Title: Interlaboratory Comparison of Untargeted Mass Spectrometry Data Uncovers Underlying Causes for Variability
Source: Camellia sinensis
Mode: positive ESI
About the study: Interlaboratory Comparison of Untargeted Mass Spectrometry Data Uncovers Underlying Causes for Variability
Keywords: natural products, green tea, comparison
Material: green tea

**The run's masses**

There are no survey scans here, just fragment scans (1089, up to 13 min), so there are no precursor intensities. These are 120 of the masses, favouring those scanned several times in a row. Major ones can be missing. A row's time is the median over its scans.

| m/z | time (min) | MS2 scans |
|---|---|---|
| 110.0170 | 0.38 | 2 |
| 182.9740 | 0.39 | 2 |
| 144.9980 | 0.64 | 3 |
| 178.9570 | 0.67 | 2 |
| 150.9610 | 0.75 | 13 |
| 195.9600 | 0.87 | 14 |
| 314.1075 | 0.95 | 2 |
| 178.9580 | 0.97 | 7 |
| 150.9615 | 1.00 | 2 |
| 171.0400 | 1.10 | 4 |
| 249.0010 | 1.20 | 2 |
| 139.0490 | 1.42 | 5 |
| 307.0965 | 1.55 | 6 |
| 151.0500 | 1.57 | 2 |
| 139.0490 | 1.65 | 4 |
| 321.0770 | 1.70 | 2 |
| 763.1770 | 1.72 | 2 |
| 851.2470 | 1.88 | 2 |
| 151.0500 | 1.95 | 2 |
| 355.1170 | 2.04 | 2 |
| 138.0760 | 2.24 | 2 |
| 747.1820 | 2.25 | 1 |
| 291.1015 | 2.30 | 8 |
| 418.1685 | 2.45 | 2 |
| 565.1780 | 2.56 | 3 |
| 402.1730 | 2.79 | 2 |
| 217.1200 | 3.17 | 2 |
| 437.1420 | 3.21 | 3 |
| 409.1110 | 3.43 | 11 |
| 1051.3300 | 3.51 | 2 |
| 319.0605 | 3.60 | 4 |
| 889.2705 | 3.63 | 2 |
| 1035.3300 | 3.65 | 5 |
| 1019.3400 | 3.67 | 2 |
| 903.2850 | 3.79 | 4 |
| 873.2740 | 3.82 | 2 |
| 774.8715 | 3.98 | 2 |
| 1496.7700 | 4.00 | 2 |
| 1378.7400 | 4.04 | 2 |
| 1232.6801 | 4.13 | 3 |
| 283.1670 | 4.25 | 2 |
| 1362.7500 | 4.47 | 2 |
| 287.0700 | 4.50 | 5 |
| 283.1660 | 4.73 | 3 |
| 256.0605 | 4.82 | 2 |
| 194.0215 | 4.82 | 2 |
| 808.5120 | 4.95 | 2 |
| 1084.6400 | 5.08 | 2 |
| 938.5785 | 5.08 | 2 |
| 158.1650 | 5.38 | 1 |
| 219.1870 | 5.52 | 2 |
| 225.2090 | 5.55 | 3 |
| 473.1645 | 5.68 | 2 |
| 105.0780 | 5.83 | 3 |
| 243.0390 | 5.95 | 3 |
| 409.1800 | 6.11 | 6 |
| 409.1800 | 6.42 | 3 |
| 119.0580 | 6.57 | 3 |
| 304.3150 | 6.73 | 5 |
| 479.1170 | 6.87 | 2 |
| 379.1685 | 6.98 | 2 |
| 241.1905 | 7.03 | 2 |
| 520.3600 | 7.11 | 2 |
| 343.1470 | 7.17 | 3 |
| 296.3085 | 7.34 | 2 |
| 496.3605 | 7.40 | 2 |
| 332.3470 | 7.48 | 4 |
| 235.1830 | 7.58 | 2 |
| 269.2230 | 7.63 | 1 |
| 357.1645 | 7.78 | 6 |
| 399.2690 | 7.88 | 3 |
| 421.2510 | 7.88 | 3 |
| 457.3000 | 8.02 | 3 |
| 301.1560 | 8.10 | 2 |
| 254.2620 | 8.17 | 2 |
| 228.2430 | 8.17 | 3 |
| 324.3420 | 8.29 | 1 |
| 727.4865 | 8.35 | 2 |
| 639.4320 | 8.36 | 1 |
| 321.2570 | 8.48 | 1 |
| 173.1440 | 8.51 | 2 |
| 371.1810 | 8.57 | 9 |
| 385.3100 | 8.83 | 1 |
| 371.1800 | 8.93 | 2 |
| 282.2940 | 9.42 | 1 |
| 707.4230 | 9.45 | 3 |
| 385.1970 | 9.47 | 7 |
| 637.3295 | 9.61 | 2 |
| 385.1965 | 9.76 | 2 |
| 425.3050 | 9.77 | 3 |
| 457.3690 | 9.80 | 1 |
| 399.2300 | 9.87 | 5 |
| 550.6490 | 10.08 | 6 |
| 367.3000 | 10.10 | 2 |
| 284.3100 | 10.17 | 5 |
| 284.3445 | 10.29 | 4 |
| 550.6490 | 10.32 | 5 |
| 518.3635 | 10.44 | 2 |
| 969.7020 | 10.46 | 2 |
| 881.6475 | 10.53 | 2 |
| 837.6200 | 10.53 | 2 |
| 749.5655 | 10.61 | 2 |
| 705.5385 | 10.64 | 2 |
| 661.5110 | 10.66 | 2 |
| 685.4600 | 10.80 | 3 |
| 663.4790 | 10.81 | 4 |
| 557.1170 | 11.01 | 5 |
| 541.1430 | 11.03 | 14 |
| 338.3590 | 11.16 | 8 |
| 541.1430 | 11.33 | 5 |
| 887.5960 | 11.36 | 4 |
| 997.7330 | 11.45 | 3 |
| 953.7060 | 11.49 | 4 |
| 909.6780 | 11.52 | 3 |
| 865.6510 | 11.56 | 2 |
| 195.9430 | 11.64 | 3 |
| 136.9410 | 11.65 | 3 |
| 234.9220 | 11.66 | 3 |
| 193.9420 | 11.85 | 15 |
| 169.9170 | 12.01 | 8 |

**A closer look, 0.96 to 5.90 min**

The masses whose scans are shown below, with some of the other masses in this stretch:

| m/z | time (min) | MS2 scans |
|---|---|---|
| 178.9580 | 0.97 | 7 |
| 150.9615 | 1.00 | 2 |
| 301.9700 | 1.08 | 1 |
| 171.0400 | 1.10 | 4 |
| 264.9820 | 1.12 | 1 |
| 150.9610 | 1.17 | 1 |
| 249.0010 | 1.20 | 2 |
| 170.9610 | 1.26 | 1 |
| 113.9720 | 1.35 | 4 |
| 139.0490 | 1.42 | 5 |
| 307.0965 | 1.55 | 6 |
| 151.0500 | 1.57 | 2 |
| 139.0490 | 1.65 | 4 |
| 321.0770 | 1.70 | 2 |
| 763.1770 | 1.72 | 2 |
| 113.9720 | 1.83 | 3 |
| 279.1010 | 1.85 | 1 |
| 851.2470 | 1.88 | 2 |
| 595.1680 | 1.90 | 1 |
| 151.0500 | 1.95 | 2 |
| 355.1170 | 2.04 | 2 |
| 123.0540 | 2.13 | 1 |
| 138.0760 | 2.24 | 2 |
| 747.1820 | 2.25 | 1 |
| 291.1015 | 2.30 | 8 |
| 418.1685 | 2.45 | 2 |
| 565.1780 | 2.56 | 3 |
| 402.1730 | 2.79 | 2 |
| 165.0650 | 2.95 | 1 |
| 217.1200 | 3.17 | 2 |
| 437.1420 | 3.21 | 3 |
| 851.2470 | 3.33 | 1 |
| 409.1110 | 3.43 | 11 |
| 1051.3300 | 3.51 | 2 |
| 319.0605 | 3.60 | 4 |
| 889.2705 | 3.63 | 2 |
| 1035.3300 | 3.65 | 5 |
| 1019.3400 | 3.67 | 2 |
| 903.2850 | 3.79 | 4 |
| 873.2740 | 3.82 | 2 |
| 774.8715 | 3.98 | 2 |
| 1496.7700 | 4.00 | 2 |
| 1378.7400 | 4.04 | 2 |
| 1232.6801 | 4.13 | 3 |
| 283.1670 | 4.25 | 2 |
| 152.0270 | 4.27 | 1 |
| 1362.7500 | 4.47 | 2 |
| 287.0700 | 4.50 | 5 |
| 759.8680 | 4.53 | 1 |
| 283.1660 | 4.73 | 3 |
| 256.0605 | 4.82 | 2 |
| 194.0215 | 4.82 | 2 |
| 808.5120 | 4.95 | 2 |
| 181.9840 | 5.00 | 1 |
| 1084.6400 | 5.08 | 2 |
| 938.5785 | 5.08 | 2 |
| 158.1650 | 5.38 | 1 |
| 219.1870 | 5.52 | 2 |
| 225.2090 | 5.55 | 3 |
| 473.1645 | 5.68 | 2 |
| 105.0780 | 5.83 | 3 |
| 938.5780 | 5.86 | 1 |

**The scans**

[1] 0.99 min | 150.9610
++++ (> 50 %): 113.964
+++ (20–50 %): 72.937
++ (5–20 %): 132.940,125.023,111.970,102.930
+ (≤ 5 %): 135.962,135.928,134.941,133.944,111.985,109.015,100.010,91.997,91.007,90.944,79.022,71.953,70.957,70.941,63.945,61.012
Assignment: Reads as inorganic or metal-containing ion. (p = 0.80)

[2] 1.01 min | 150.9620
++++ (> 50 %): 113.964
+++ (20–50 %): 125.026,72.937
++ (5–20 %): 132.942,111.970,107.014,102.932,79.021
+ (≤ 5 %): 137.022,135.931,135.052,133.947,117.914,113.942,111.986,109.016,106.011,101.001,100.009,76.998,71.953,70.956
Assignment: Reads as inorganic or metal-containing ion. (p = 0.80)

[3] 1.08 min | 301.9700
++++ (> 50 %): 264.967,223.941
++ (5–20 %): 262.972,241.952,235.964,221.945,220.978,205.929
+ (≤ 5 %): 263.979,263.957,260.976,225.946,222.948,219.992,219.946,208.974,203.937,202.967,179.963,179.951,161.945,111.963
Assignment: Reads as inorganic or metal-containing ion. (p = 0.80)

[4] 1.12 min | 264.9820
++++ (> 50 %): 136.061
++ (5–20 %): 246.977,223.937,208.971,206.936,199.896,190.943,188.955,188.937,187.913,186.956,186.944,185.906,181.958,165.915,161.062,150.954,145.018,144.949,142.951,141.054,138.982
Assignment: Reads as inorganic or metal-containing ion. (p = 0.65)

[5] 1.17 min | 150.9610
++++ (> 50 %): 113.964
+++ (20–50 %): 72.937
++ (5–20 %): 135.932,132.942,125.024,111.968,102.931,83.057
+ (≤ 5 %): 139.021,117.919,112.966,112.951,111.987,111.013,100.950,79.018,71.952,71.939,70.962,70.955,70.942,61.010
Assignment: Reads as inorganic or metal-containing ion. (p = 0.80)

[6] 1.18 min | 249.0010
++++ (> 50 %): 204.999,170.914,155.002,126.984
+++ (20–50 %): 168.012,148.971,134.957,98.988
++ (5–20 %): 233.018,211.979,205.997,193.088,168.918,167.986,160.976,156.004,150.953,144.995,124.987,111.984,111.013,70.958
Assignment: Likely iron adduct ion: FeC11H13OS+. (p = 0.80)

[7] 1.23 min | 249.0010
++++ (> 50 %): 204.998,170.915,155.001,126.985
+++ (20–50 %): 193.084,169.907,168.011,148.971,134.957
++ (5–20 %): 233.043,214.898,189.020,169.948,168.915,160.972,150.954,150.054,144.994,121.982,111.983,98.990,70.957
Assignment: Likely iron adduct ion: FeC11H13OS+. (p = 0.80)

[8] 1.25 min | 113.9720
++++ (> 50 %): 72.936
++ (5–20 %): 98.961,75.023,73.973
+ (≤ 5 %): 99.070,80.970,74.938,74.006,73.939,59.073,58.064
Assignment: Reads as inorganic or metal-containing ion. (p = 0.80)

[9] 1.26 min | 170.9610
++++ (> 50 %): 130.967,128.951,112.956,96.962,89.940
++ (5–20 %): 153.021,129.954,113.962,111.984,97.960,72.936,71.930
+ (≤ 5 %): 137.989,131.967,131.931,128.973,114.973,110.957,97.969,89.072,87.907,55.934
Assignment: Reads as inorganic or metal-containing ion. (p = 0.80)

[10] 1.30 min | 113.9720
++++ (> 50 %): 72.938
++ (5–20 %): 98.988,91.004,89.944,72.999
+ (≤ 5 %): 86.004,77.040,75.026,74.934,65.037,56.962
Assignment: Reads as inorganic or metal-containing ion. A better scan would help confirm this. (p = 0.78)

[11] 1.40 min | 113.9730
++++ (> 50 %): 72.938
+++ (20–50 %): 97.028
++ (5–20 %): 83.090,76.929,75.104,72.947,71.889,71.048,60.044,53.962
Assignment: Reads as inorganic or metal-containing ion. A better scan would help confirm this. (p = 0.51)

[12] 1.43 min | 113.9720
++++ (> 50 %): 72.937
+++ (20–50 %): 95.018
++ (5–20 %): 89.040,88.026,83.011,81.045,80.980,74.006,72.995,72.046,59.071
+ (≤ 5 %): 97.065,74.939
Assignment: Reads as inorganic or metal-containing ion. A better scan would help confirm this. (p = 0.78)

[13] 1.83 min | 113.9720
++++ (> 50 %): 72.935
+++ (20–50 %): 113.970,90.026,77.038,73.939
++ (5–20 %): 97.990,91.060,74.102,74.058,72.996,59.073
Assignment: Reads as inorganic or metal-containing ion. A better scan would help confirm this. (p = 0.78)

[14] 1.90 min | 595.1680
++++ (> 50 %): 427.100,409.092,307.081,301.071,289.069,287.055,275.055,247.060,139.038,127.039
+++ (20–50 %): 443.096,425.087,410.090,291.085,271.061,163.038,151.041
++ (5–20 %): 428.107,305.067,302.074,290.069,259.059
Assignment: Ion formula probably C27H31O15+. (p = 0.65).
Peaks:
  127.039: C6H7O3+
  139.038: C7H7O3+
  163.038: C9H7O3+
  247.060: C13H11O5+
  259.059: C14H11O5+
  271.061: C15H11O5+
  275.055: C14H11O6+
  287.055: C15H11O6+
  289.069: C15H13O6+
  291.085: C15H15O6+
  301.071: C16H13O6+
  305.067: C15H13O7+
  307.081: C15H15O7+
  427.100: C22H19O9+
  443.096: C22H19O10+

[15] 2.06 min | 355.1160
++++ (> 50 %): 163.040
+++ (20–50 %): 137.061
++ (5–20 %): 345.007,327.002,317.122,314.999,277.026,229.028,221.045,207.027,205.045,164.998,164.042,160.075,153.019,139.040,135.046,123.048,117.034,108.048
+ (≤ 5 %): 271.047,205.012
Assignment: Ion formula probably C20H19O6+. (p = 0.78).
Peaks:
  117.034: C8H5O+
  139.040: C7H7O3+
  153.019: C7H5O4+
  163.040: C9H7O3+
  207.027: C10H7O5+
  221.045: C11H9O5+

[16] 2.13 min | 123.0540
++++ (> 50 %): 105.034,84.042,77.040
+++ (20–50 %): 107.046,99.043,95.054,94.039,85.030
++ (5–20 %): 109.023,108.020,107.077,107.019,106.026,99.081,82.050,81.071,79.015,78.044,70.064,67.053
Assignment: Ion formula probably C6H7N2O+. This spectrum alone may not be enough to confirm it.

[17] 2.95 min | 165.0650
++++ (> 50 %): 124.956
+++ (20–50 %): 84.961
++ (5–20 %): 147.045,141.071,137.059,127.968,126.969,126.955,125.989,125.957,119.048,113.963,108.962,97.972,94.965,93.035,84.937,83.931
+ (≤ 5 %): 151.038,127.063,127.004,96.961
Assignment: Reads as inorganic or metal-containing ion. A better scan would help confirm this. (p = 0.73)

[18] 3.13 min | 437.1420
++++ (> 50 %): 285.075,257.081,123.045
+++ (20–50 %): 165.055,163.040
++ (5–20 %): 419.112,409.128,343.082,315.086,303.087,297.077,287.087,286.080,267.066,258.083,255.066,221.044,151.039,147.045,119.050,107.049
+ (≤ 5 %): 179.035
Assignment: C21H25O10+; most likely C21H24O10 as [M+H]+. No structure assigned. (p = 0.78).
Peaks:
  107.049: C7H7O+
  119.050: C8H7O+
  123.045: C7H7O2+
  147.045: C9H7O2+
  151.039: C8H7O3+
  163.040: C9H7O3+
  165.055: C9H9O3+
  179.035: C9H7O4+
  221.044: C11H9O5+
  255.066: C15H11O4+
  257.081: C15H13O4+
  285.075: C16H13O5+
  303.087: C16H15O6+
  315.086: C17H15O6+
  343.082: C18H15O7+

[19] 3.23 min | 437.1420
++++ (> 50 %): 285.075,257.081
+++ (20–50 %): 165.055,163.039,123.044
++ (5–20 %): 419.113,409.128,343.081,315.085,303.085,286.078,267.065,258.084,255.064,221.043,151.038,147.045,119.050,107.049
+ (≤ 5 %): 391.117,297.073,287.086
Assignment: C21H25O10+; most likely C21H24O10 as [M+H]+. No structure assigned. (p = 0.78).
Peaks:
  107.049: C7H7O+
  119.050: C8H7O+
  123.044: C7H7O2+
  147.045: C9H7O2+
  151.038: C8H7O3+
  163.039: C9H7O3+
  165.055: C9H9O3+
  221.043: C11H9O5+
  255.064: C15H11O4+
  257.081: C15H13O4+
  285.075: C16H13O5+
  303.085: C16H15O6+
  315.085: C17H15O6+
  343.081: C18H15O7+

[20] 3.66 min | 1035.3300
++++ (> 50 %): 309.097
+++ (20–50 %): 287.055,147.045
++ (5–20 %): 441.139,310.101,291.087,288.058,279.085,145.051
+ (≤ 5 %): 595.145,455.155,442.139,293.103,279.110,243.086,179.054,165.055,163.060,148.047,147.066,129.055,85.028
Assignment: Ion formula probably C48H59O25+. (p = 0.65).
Peaks:
  85.028: C4H5O2+
  129.055: C6H9O3+
  145.051: C6H9O4+
  147.045: C9H7O2+
  147.066: C6H11O4+
  163.060: C6H11O5+
  279.085: C14H15O6+
  279.110: C11H19O8+
  287.055: C15H11O6+
  291.087: C15H15O6+
  309.097: C15H17O7+
  441.139: C20H25O11+
  455.155: C21H27O11+

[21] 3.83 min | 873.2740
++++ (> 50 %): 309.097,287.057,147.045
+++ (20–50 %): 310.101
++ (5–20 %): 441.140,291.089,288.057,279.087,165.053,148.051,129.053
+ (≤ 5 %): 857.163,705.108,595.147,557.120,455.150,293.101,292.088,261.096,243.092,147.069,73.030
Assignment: Ion formula probably C42H49O20+. Another ion of the same compound would help confirm this. (p = 0.67).
Peaks:
  73.030: C3H5O2+
  147.045: C9H7O2+
  165.053: C9H9O3+
  279.087: C14H15O6+
  287.057: C15H11O6+
  291.089: C15H15O6+
  293.101: C15H17O6+
  309.097: C15H17O7+
  441.140: C20H25O11+
  455.150: C28H23O6+

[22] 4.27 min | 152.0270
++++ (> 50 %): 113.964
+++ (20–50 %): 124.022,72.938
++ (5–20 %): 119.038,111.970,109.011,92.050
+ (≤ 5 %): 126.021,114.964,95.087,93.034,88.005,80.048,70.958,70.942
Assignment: Reads as inorganic or metal-containing ion. (p = 0.80)

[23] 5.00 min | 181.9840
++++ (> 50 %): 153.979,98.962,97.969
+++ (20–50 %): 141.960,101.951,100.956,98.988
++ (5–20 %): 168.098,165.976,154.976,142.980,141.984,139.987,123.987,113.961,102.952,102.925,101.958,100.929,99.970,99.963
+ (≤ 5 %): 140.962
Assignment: Reads as inorganic or metal-containing ion. (p = 0.80)

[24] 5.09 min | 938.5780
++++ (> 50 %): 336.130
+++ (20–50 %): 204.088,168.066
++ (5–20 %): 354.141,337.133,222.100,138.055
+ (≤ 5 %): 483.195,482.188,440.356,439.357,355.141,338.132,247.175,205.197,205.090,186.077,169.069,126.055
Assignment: Ion formula probably C50H84NO15+. (p = 0.53).
Peaks:
  138.055: C7H8NO2+
  168.066: C8H10NO3+
  204.088: C8H14NO5+
  336.130: C13H22NO9+
  354.141: C13H24NO10+
  439.357: C30H47O2+

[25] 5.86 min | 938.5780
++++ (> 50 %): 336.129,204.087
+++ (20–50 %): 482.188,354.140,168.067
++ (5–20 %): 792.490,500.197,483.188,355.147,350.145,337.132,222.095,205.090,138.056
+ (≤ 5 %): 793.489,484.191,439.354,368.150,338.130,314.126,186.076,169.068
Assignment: Ion formula probably C50H84NO15+. (p = 0.53).
Peaks:
  138.056: C7H8NO2+
  168.067: C8H10NO3+
  186.076: C8H12NO4+
  204.087: C8H14NO5+
  222.095: C8H16NO6+
  336.129: C13H22NO9+
  350.145: C14H24NO9+
  354.140: C13H24NO10+
  355.147: C28H19+
  483.188: C23H31O11+
  792.490: C43H70NO12+

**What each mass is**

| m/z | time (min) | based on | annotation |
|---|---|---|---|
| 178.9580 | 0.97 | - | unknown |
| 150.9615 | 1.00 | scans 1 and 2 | probably an inorganic or metal-containing ion |
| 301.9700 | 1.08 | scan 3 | probably an inorganic or metal-containing ion |
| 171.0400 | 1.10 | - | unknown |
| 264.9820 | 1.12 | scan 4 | probably an inorganic or metal-containing ion |
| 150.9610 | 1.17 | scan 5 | probably an inorganic or metal-containing ion |
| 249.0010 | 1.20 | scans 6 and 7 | probably an iron adduct ion |
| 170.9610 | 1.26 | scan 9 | probably an inorganic or metal-containing ion |
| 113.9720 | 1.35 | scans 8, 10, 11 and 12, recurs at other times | probably an inorganic or metal-containing ion (perhaps background, or a peak's tail) |
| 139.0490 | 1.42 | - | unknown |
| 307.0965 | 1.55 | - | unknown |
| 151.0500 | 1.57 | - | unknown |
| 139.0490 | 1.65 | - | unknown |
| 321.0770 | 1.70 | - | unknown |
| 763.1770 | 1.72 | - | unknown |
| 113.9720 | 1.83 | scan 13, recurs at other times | probably an inorganic or metal-containing ion (perhaps background, or a peak's tail) |
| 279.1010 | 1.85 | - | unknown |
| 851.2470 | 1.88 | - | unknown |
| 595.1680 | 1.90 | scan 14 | tentatively C27H31O15+ |
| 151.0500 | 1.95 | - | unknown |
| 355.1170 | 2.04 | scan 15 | tentatively C20H19O6+ |
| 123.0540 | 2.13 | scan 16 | tentatively C6H7N2O+ |
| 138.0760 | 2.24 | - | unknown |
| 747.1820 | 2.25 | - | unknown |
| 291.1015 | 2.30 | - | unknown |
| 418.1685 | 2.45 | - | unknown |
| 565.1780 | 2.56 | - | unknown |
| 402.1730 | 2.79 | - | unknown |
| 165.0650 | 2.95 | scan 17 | probably an inorganic or metal-containing ion |
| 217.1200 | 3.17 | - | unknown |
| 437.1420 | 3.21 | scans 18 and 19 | probably C21H24O10 [M+H]+ |
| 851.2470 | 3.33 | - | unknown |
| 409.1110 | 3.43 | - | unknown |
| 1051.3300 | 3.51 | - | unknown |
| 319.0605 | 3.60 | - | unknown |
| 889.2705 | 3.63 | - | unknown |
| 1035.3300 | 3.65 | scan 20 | tentatively C48H59O25+ |
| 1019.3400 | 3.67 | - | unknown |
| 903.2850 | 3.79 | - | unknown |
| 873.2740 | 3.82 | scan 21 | tentatively C42H49O20+ |
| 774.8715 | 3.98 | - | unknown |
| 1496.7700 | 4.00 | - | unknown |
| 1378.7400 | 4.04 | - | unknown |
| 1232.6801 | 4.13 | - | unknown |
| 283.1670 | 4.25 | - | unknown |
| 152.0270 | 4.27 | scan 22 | probably an inorganic or metal-containing ion |
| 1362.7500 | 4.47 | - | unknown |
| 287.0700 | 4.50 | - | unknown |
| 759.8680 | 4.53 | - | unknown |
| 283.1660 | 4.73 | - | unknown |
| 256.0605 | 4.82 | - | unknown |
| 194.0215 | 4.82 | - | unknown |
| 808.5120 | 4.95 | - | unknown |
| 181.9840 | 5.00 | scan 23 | probably an inorganic or metal-containing ion |
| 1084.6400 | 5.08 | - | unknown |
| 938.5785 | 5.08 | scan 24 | tentatively C50H84NO15+ |
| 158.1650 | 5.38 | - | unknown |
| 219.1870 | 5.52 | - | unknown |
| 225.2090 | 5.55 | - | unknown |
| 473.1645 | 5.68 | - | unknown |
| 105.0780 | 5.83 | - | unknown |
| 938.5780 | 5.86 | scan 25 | tentatively C50H84NO15+ |